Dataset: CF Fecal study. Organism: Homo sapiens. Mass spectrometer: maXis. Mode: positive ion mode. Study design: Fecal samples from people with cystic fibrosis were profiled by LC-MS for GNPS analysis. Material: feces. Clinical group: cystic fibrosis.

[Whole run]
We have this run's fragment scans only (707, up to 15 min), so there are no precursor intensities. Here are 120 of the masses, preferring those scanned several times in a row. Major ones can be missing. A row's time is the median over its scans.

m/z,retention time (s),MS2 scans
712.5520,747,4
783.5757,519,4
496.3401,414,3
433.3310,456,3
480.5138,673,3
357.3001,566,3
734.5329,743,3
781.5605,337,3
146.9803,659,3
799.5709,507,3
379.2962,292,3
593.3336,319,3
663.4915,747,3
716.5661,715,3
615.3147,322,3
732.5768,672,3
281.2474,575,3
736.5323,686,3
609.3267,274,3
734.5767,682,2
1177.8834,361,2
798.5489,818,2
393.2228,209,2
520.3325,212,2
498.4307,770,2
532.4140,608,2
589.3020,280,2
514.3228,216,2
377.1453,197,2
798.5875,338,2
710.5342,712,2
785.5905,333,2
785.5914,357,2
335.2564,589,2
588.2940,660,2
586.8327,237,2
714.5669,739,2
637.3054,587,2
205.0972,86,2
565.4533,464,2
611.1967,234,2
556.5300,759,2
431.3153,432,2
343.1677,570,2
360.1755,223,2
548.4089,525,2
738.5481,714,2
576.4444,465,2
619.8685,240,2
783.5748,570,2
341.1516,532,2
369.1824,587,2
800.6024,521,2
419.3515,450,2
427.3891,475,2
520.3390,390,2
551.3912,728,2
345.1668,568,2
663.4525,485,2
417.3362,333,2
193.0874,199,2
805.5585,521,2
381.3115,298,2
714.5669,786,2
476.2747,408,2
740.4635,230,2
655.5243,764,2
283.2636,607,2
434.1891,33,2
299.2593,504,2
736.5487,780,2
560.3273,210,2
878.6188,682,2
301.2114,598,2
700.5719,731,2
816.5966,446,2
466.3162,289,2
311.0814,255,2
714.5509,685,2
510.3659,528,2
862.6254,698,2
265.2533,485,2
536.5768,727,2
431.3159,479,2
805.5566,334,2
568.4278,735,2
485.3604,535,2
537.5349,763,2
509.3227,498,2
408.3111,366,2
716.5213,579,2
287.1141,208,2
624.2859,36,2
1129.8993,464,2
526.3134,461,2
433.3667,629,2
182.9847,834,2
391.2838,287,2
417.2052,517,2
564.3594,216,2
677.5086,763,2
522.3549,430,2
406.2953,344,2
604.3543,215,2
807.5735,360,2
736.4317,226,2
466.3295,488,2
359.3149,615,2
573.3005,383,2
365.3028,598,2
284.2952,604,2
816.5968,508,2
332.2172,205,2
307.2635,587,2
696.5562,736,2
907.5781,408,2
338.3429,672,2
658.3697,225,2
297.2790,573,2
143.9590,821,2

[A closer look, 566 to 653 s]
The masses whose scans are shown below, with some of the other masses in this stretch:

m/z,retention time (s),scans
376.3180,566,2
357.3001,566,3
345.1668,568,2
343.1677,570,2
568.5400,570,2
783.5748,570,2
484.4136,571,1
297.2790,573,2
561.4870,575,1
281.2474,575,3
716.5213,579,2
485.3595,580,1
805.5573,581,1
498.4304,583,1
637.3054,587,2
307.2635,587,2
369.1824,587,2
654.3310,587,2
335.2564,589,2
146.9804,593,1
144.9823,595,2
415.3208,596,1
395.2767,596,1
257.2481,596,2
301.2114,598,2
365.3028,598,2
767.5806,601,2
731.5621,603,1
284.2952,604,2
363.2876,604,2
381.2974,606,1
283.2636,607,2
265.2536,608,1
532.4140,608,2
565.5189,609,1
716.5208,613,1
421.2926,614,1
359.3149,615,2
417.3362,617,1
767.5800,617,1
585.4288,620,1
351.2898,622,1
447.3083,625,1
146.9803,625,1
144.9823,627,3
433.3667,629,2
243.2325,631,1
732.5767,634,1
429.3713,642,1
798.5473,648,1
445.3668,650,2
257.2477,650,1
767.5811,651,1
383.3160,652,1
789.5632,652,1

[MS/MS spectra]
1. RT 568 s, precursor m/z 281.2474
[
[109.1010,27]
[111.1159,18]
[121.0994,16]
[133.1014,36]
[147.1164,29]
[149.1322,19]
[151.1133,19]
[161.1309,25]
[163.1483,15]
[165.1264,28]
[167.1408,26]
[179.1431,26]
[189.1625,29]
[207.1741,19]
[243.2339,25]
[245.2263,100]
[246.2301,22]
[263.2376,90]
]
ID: Likely formula C18H32O2 ([M+H]+, ion C18H33O2+). Estimated probability 0.79.
Peak assignments: 109.1010 = C8H13+ (loss of C10H20O2); 111.1159 = C8H15+ (loss of C10H18O2); 133.1014 = C10H13+; 147.1164 = C11H15+; 149.1322 = C11H17+ (loss of C7H16O2); 163.1483 = C12H19+ (loss of C6H14O2); 165.1264 = C11H17O+ (loss of C7H16O); 179.1431 = C12H19O+ (loss of C6H14O); 207.1741 = C14H23O+ (loss of C4H10O); 245.2263 = C18H29+ (loss of 2 H2O); 263.2376 = C18H31O+ (loss of H2O)

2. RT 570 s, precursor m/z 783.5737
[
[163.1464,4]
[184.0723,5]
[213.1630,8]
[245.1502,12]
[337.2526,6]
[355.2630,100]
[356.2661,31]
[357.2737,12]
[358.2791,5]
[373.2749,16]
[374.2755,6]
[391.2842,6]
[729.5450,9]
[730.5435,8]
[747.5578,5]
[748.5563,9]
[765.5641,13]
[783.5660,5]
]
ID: [M+H]+ of C48H78O8; a weak lead is CC(CCC(=O)O)C1CCC2C3C(O)CC4CC(OC(=O)CCC(C)C5CCC6C7C(O)CC8CC(O)CCC8(C)C7CC(O)C56C)CCC4(C)C3CCC12C or something close to it. Estimated probability 0.51.
Peak assignments: 213.1630 = C16H21+; 337.2526 = C24H33O+; 355.2630 = C24H35O2+; 373.2749 = C24H37O3+; 391.2842 = C24H39O4+; 729.5450 = C48H73O5+ (loss of 3 H2O); 747.5578 = C48H75O6+ (loss of 2 H2O); 765.5641 = C48H77O7+ (loss of H2O)
Ranked candidates for C48H78O8 [M+H]+: CC(CCC(=O)O)C1CCC2C3C(O)CC4CC(OC(=O)CCC(C)C5CCC6C7C(O)CC8CC(O)CCC8(C)C7CC(O)C56C)CCC4(C)C3CCC12C 24%; CC(CCC(=O)OC1CCC2(C)C(C1)CC(O)C1C2CC(O)C2(C)C(C(C)CCC(=O)O)CCC12)C1CCC2C3CCC4CC(O)CCC4(C)C3CC(O)C12C 12%; CC(CCC(=O)OC1CCC2(C)C(C1)CC(O)C1C2CC(O)C2(C)C(C(C)CCC(=O)O)CCC12)C1CCC2C3C(O)CC4CC(O)CCC4(C)C3CCC12C 7%; something else 57%

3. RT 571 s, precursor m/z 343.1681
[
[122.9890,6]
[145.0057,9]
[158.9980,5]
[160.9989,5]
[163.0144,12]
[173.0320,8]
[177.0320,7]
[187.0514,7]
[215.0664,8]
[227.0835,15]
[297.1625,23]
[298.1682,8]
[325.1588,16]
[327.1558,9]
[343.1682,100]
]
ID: Precursor loses H2O to 325.1588, CH2O2 to 297.1625. No confident formula. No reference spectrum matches.

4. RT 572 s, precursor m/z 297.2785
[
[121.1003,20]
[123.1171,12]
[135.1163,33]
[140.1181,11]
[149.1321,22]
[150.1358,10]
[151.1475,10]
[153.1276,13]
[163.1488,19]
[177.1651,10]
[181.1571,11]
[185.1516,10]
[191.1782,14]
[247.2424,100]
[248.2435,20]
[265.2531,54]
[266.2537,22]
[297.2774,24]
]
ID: Likely formula C19H36O2 ([M+H]+, ion C19H37O2+). Estimated probability 0.93. Class: Fatty Acyls.
Peak assignments: 121.1003 = C9H13+; 123.1171 = C9H15+ (loss of C10H22O2); 135.1163 = C10H15+; 149.1321 = C11H17+; 151.1475 = C11H19+ (loss of C8H18O2); 153.1276 = C10H17O+ (loss of C9H20O); 163.1488 = C12H19+; 247.2424 = C18H31+; 265.2531 = C18H33O+ (loss of CH4O); 297.2774 = precursor

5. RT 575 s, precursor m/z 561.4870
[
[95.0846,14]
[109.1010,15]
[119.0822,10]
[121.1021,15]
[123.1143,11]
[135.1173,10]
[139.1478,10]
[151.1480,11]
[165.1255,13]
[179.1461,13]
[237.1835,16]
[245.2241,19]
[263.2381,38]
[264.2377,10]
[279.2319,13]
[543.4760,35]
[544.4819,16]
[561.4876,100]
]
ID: Appears at about the same time as scan 1, and the two masses fit one molecule, C18H32O2, as [M+H]+ there and [2M+H]+ here. So this ion is probably C36H65O4+.
Peak assignments: 95.0846 = C7H11+; 109.1010 = C8H13+; 121.1021 = C9H13+; 135.1173 = C10H15+; 139.1478 = C10H19+; 151.1480 = C11H19+; 237.1835 = C15H25O2+; 263.2381 = C18H31O+; 279.2319 = C18H31O2+; 543.4760 = C36H63O3+ (loss of H2O); 561.4876 = precursor

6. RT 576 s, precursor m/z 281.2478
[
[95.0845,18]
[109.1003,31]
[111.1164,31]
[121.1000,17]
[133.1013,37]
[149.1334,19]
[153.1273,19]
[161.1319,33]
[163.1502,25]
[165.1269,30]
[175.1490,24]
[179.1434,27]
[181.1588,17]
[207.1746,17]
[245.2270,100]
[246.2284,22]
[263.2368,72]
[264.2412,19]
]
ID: Likely formula C18H32O2 ([M+H]+, ion C18H33O2+). Estimated probability 0.81. Class: Fatty Acyls.
Peak assignments: 95.0845 = C7H11+ (loss of C11H22O2); 109.1003 = C8H13+ (loss of C10H20O2); 111.1164 = C8H15+ (loss of C10H18O2); 121.1000 = C9H13+ (loss of C9H20O2); 133.1013 = C10H13+; 149.1334 = C11H17+ (loss of C7H16O2); 153.1273 = C10H17O+ (loss of C8H16O); 165.1269 = C11H17O+ (loss of C7H16O); 179.1434 = C12H19O+ (loss of C6H14O); 181.1588 = C12H21O+ (loss of C6H12O); 207.1746 = C14H23O+ (loss of C4H10O); 245.2270 = C18H29+ (loss of 2 H2O); 263.2368 = C18H31O+ (loss of H2O)

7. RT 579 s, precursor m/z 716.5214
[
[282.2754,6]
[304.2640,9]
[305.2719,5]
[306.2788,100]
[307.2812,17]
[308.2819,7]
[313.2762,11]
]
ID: [M+H]+ of C39H74NO8P; a weak lead is LNAPE 16:0/N-18:2, CCCCCC=CCC=CCCCCCCCC(=O)NCCOP(=O)(O)OCC(O)COC(=O)CCCCCCCCCCCCCCC or something close to it. Estimated probability 0.69. Class: Glycerophospholipids.
Peak assignments: 304.2640 = C20H34NO+; 306.2788 = C20H36NO+; 313.2762 = C22H35N+•

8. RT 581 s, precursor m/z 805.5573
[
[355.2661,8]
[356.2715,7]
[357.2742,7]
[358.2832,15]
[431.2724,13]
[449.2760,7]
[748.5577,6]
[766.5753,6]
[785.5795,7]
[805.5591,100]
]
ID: Likely formula C48H78O8 ([M+Na]+, ion C48H78NaO8+). This ion alone may not settle the call. Estimated probability 0.70.
Peak assignments: 356.2715 = C24H36O2+•; 357.2742 = C22H38NaO2+; 748.5577 = C46H77NaO6+•; 805.5591 = precursor

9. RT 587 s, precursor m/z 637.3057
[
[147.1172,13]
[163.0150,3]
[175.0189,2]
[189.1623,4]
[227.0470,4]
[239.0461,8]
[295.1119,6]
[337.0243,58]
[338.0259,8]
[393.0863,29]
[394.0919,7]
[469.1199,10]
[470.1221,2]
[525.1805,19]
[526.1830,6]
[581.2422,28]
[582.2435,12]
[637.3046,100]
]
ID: Ion formula probably C33H51O8P2+. Estimated probability 0.58.
Peak assignments: 147.1172 = C11H15+; 163.0150 = C5H8O4P+; 189.1623 = C14H21+; 227.0470 = C10H12O4P+; 295.1119 = C22H15O+; 393.0863 = C15H23O8P2+; 469.1199 = C21H27O8P2+ (loss of C12H24); 525.1805 = C25H35O8P2+ (loss of C8H16); 581.2422 = C29H43O8P2+ (loss of C4H8); 637.3046 = precursor

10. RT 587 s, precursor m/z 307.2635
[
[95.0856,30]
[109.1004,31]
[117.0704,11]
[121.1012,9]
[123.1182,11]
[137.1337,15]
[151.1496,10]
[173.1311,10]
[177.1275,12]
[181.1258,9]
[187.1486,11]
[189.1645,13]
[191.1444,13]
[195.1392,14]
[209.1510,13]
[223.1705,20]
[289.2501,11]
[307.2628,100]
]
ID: Likely formula C20H34O2 ([M+H]+, ion C20H35O2+). Estimated probability 0.76.
Peak assignments: 95.0856 = C7H11+; 109.1004 = C8H13+ (loss of C12H22O2); 117.0704 = C9H9+; 121.1012 = C9H13+ (loss of C11H22O2); 137.1337 = C10H17+ (loss of C10H18O2); 177.1275 = C12H17O+ (loss of C8H18O); 189.1645 = C14H21+ (loss of C6H14O2); 191.1444 = C13H19O+ (loss of C7H16O); 195.1392 = C12H19O2+ (loss of C8H16); 223.1705 = C14H23O2+ (loss of C6H12); 307.2628 = precursor

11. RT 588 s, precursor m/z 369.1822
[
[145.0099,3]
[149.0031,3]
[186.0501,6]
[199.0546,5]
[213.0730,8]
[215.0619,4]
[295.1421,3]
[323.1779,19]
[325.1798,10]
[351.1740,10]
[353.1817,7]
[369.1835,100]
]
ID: Ion formula probably C21H25N2O4+. This scan alone may not settle the call.

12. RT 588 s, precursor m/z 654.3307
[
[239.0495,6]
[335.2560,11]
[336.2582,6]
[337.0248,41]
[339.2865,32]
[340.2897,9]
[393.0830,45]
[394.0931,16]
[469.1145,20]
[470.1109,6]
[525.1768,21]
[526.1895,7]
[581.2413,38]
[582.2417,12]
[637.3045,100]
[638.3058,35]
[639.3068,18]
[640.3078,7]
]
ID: Precursor loses NH3 to 637.3045. Tentative formulas, best first: C36H47F2N3O4P+ 0.10; C40H46F2N3OS+ 0.10. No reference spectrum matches.

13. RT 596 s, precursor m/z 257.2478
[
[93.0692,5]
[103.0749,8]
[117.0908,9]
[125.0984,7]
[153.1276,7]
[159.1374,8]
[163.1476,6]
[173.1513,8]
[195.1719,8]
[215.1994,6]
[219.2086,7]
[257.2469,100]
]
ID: Likely formula C16H32O2 ([M+H]+, ion C16H33O2+).

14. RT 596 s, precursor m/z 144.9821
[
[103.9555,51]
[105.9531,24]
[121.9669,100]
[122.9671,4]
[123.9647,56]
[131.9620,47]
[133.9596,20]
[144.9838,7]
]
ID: Reads as inorganic or metal-containing ion. Estimated probability 0.80.

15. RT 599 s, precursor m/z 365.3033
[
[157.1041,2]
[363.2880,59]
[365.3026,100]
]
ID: Ion formula probably C23H41O3+. This scan alone may not settle the call.

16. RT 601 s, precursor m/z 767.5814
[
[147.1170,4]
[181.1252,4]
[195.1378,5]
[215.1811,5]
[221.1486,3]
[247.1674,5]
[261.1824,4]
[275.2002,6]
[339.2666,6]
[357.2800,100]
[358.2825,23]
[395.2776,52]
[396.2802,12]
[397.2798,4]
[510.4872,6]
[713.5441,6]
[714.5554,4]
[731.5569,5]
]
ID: Likely formula C48H78O7 ([M+H]+, ion C48H79O7+). This scan alone may not settle the call. Estimated probability 0.83.
Peak assignments: 195.1378 = C12H19O2+; 247.1674 = C16H23O2+; 275.2002 = C18H27O2+; 339.2666 = C24H35O+; 357.2800 = C24H37O2+; 395.2776 = C23H39O5+; 731.5569 = C48H75O5+ (loss of 2 H2O)
Ranked candidates for C48H78O7 [M+H]+: CC(CCC(=O)OC1CCC2(C)C(C1)CC(O)C1C2CCC2(C)C(C(C)CCC(=O)O)CCC12)C1CCC2C3C(O)CC4CC(O)CCC4(C)C3CCC12C 11%; CC(CCC(=O)OC1CCC2(C)C(CCC3C2CC(O)C2(C)C(C(C)CCC(=O)O)CCC32)C1)C1CCC2C3CCC4CC(O)CCC4(C)C3CC(O)C12C 8%; CC(CCC(=O)O)C1CCC2C3C(O)CC4CC(OC(=O)CCC(C)C5CCC6C7CCC8CC(O)CCC8(C)C7CC(O)C56C)CCC4(C)C3CCC12C 3%; CC(CCC(=O)OC1CCC2(C)C(C1)CC(O)C1C2CCC2(C)C(C(C)CCC(=O)O)CCC12)C1CCC2C3CC(O)C4CC(O)CCC4(C)C3CCC12C 3%; CC(CCC(=O)OC1CC2CC(O)CCC2(C)C2CCC3(C)C(C(C)CCC(=O)O)CCC3C12)C1CCC2C3C(O)CC4CC(O)CCC4(C)C3CCC12C 3%; something else 72%

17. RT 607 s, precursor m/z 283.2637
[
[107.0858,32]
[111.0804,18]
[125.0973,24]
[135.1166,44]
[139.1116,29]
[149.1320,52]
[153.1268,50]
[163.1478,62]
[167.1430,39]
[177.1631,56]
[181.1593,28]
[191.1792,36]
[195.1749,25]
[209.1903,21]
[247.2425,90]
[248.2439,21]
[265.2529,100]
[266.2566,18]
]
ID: Ion formula C18H35O2+; adduct and structure open. Estimated probability 1.00.
Peak assignments: 107.0858 = C8H11+; 111.0804 = C7H11O+ (loss of C11H24O); 135.1166 = C10H15+; 139.1116 = C9H15O+ (loss of C9H20O); 149.1320 = C11H17+; 153.1268 = C10H17O+ (loss of C8H18O); 167.1430 = C11H19O+ (loss of C7H16O); 181.1593 = C12H21O+ (loss of C6H14O); 195.1749 = C13H23O+ (loss of C5H12O); 209.1903 = C14H25O+ (loss of C4H10O); 247.2425 = C18H31+ (loss of 2 H2O); 265.2529 = C18H33O+ (loss of H2O)

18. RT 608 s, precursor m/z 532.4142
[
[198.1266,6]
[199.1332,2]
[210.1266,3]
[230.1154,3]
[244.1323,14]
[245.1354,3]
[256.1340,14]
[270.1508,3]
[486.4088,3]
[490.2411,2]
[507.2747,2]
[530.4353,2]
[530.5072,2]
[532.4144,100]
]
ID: Precursor loses CH2O2 to 486.4088. Tentative formulas, best first: C31H54N3O4+ 0.14. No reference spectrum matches.

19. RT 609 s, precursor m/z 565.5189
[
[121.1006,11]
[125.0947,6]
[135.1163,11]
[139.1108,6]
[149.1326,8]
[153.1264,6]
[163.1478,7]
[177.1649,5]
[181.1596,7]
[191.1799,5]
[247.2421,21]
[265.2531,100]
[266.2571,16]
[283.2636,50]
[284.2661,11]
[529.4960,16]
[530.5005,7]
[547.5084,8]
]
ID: Ion formula C36H69O4+; adduct and structure open. Estimated probability 1.00. Class: Fatty Acyls.
Peak assignments: 121.1006 = C9H13+; 135.1163 = C10H15+; 139.1108 = C9H15O+; 149.1326 = C11H17+; 153.1264 = C10H17O+; 163.1478 = C12H19+; 177.1649 = C13H21+; 181.1596 = C12H21O+; 191.1799 = C14H23+; 247.2421 = C18H31+; 265.2531 = C18H33O+; 283.2636 = C18H35O2+; 529.4960 = C36H65O2+ (loss of 2 H2O); 547.5084 = C36H67O3+ (loss of H2O)

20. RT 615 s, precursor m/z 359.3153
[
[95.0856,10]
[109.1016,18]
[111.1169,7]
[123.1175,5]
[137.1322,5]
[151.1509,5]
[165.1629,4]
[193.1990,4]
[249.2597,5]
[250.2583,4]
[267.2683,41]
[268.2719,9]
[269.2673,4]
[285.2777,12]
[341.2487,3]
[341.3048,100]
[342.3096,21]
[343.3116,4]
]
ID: Likely the lipid MG 18:0 (C21H42O4, [M+H]+). Estimated probability 0.74.
Peak assignments: 95.0856 = C7H11+; 109.1016 = C8H13+; 111.1169 = C8H15+; 123.1175 = C9H15+; 137.1322 = C10H17+; 267.2683 = C18H35O+ (loss of C3H8O3); 285.2777 = C18H37O2+ (loss of C3H6O2); 341.3048 = C21H41O3+ (loss of H2O)

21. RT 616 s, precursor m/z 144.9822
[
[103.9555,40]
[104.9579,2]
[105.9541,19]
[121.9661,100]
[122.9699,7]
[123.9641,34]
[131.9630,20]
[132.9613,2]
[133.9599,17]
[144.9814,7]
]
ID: Reads as inorganic or metal-containing ion. Estimated probability 0.80.

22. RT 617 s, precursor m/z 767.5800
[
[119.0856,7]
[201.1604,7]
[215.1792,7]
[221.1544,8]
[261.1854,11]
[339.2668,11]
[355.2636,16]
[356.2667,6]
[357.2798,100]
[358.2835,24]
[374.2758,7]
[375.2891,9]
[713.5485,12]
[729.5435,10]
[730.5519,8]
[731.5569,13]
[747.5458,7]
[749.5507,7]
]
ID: Likely formula C48H78O7 ([M+H]+, ion C48H79O7+). Estimated probability 0.84. Class: Steroids and steroid derivatives.
Peak assignments: 119.0856 = C9H11+; 215.1792 = C16H23+; 221.1544 = C14H21O2+; 261.1854 = C17H25O2+; 339.2668 = C24H35O+; 355.2636 = C24H35O2+; 357.2798 = C24H37O2+; 375.2891 = C24H39O3+; 713.5485 = C48H73O4+ (loss of 3 H2O); 731.5569 = C48H75O5+ (loss of 2 H2O)
Ranked candidates for C48H78O7 [M+H]+: CC(CCC(=O)OC1CCC2(C)C(CCC3C2CC(O)C2(C)C(C(C)CCC(=O)O)CCC32)C1)C1CCC2C3CCC4CC(O)CCC4(C)C3CC(O)C12C 8%; CC(CCC(=O)OC1CCC2(C)C(C1)CC(O)C1C2CCC2(C)C(C(C)CCC(=O)O)CCC12)C1CCC2C3C(O)CC4CC(O)CCC4(C)C3CCC12C 4%; CC(CCC(=O)OC(=O)CCC(C)C1CCC2C3C(O)CC4CC(O)CCC4(C)C3CCC12C)C1CCC2C3C(O)CC4CC(O)CCC4(C)C3CCC12C 3%; something else 85%

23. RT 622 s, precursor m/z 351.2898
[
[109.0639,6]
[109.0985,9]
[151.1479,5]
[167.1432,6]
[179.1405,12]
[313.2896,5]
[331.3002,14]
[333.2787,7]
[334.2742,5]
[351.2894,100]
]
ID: Likely formula C22H38O3 ([M+H]+, ion C22H39O3+).

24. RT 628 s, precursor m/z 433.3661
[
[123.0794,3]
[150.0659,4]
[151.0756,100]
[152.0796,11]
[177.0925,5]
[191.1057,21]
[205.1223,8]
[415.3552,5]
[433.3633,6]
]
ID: Likely formula C28H48O3 ([M+H]+, ion C28H49O3+). Estimated probability 0.96. Class: Prenol lipids.
Peak assignments: 151.0756 = C9H11O2+; 191.1057 = C12H15O2+; 205.1223 = C13H17O2+; 415.3552 = C28H47O2+ (loss of H2O); 433.3633 = precursor

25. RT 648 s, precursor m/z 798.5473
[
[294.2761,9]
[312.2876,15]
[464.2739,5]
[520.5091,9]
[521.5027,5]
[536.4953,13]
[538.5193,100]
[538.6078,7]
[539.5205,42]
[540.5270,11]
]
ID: Likely formula C40H80NO12P ([M+H]+, ion C40H81NO12P+). Estimated probability 0.97. Class: Sphingolipids.
Peak assignments: 312.2876 = C19H38NO2+; 464.2739 = C22H43NO7P+; 520.5091 = C34H66NO2+; 538.5193 = C34H68NO3+

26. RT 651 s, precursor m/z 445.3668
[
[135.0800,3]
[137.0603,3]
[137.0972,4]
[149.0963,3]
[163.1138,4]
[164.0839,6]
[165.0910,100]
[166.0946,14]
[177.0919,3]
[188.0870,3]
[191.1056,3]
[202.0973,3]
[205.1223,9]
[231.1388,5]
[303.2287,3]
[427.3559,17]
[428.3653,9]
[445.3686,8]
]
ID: Likely formula C29H48O3 ([M+H]+, ion C29H49O3+). Estimated probability 0.81. Class: Prenol lipids.
Peak assignments: 137.0972 = C9H13O+; 165.0910 = C10H13O2+; 205.1223 = C13H17O2+; 231.1388 = C15H19O2+; 427.3559 = C29H47O2+ (loss of H2O); 445.3686 = precursor
Ranked candidates for C29H48O3 [M+H]+: Cc1c(C)c2c(c(C)c1O)CC(=O)C(C)(CCCC(C)CCCC(C)CCCC(C)C)O2 4%; Cc1c(C)c2c(c(C)c1O)CCC(C)(CCCC(C)CCCC(C)CCCC(C)C=O)O2 (in silico) 3%; Cc1c(C)c2c(c(C)c1O)CCC(C)(CCCC(C)CCCC(C)CCCC1(C)CO1)O2 (in silico) 3%; something else 90%

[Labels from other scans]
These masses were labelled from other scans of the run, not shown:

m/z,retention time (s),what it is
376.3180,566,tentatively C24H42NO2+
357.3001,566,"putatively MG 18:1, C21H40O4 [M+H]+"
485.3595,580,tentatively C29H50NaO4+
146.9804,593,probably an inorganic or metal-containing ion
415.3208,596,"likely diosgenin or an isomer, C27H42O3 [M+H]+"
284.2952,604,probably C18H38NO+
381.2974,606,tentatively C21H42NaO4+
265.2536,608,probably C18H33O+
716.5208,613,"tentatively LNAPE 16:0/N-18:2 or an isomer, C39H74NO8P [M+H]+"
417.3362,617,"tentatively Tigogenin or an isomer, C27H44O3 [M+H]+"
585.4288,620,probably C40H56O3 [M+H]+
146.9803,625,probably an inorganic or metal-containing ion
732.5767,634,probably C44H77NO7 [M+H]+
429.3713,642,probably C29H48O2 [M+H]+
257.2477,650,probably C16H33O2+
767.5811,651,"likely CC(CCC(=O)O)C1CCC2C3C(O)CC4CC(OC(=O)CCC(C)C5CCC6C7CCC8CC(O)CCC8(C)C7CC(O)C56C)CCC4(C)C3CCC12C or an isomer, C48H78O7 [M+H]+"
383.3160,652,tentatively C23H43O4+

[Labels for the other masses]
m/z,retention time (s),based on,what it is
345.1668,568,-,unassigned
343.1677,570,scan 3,unassigned
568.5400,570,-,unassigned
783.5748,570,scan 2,"tentatively CC(CCC(=O)O)C1CCC2C3C(O)CC4CC(OC(=O)CCC(C)C5CCC6C7C(O)CC8CC(O)CCC8(C)C7CC(O)C56C)CCC4(C)C3CCC12C or an isomer, C48H78O8 [M+H]+"
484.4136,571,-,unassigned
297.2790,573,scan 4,probably C19H36O2 [M+H]+
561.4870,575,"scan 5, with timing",probably [2M+H]+ of the molecule that gives 281.2474 (C18H32O2)
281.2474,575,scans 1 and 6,probably C18H32O2 [M+H]+
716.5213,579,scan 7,"tentatively LNAPE 16:0/N-18:2 or an isomer, C39H74NO8P [M+H]+"
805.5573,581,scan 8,probably C48H78O8 [M+Na]+
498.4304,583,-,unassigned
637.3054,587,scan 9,tentatively C33H51O8P2+
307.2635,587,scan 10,probably C20H34O2 [M+H]+
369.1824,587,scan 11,tentatively C21H25N2O4+
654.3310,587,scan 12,unassigned
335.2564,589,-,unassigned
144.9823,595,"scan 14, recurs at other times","probably an inorganic or metal-containing ion (perhaps background, or a peak's tail)"
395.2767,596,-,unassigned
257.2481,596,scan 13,probably C16H32O2 [M+H]+
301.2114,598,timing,probably [M+2Na-H]+ of the molecule that gives 257.2481 (C16H32O2)
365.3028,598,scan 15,tentatively C23H41O3+
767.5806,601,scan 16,probably C48H78O7 [M+H]+
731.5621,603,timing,probably [M+H-2H2O]+ of the molecule that gives 767.5806 (C48H78O7)
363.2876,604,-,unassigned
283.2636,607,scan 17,C18H35O2+
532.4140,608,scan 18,unassigned
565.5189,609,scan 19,C36H69O4+
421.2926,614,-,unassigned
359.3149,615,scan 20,"likely MG 18:0, C21H42O4 [M+H]+"
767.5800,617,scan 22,probably C48H78O7 [M+H]+
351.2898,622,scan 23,probably C22H38O3 [M+H]+
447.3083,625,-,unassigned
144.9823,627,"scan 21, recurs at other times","probably an inorganic or metal-containing ion (perhaps background, or a peak's tail)"
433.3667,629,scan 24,probably C28H48O3 [M+H]+
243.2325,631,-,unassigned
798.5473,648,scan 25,probably C40H80NO12P [M+H]+
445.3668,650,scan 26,probably C29H48O3 [M+H]+
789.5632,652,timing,probably [M+Na]+ of the molecule that gives 767.5811 (C48H78O7)

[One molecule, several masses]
- At 575 s, 2 masses probably come from one molecule, C18H32O2: 281.2474 [M+H]+ and 561.4870 [2M+H]+.
- At 596 s, 2 masses probably come from one molecule, C16H32O2: 257.2481 [M+H]+ and 301.2114 [M+2Na-H]+.
- At 601 s, 2 masses probably come from one molecule, C48H78O7: 767.5806 [M+H]+ and 731.5621 [M+H-2H2O]+.
- At 651 s, 2 masses probably come from one molecule, likely CC(CCC(=O)O)C1CCC2C3C(O)CC4CC(OC(=O)CCC(C)C5CCC6C7CCC8CC(O)CCC8(C)C7CC(O)C56C)CCC4(C)C3CCC12C or an isomer (C48H78O7): 767.5811 [M+H]+ and 789.5632 [M+Na]+.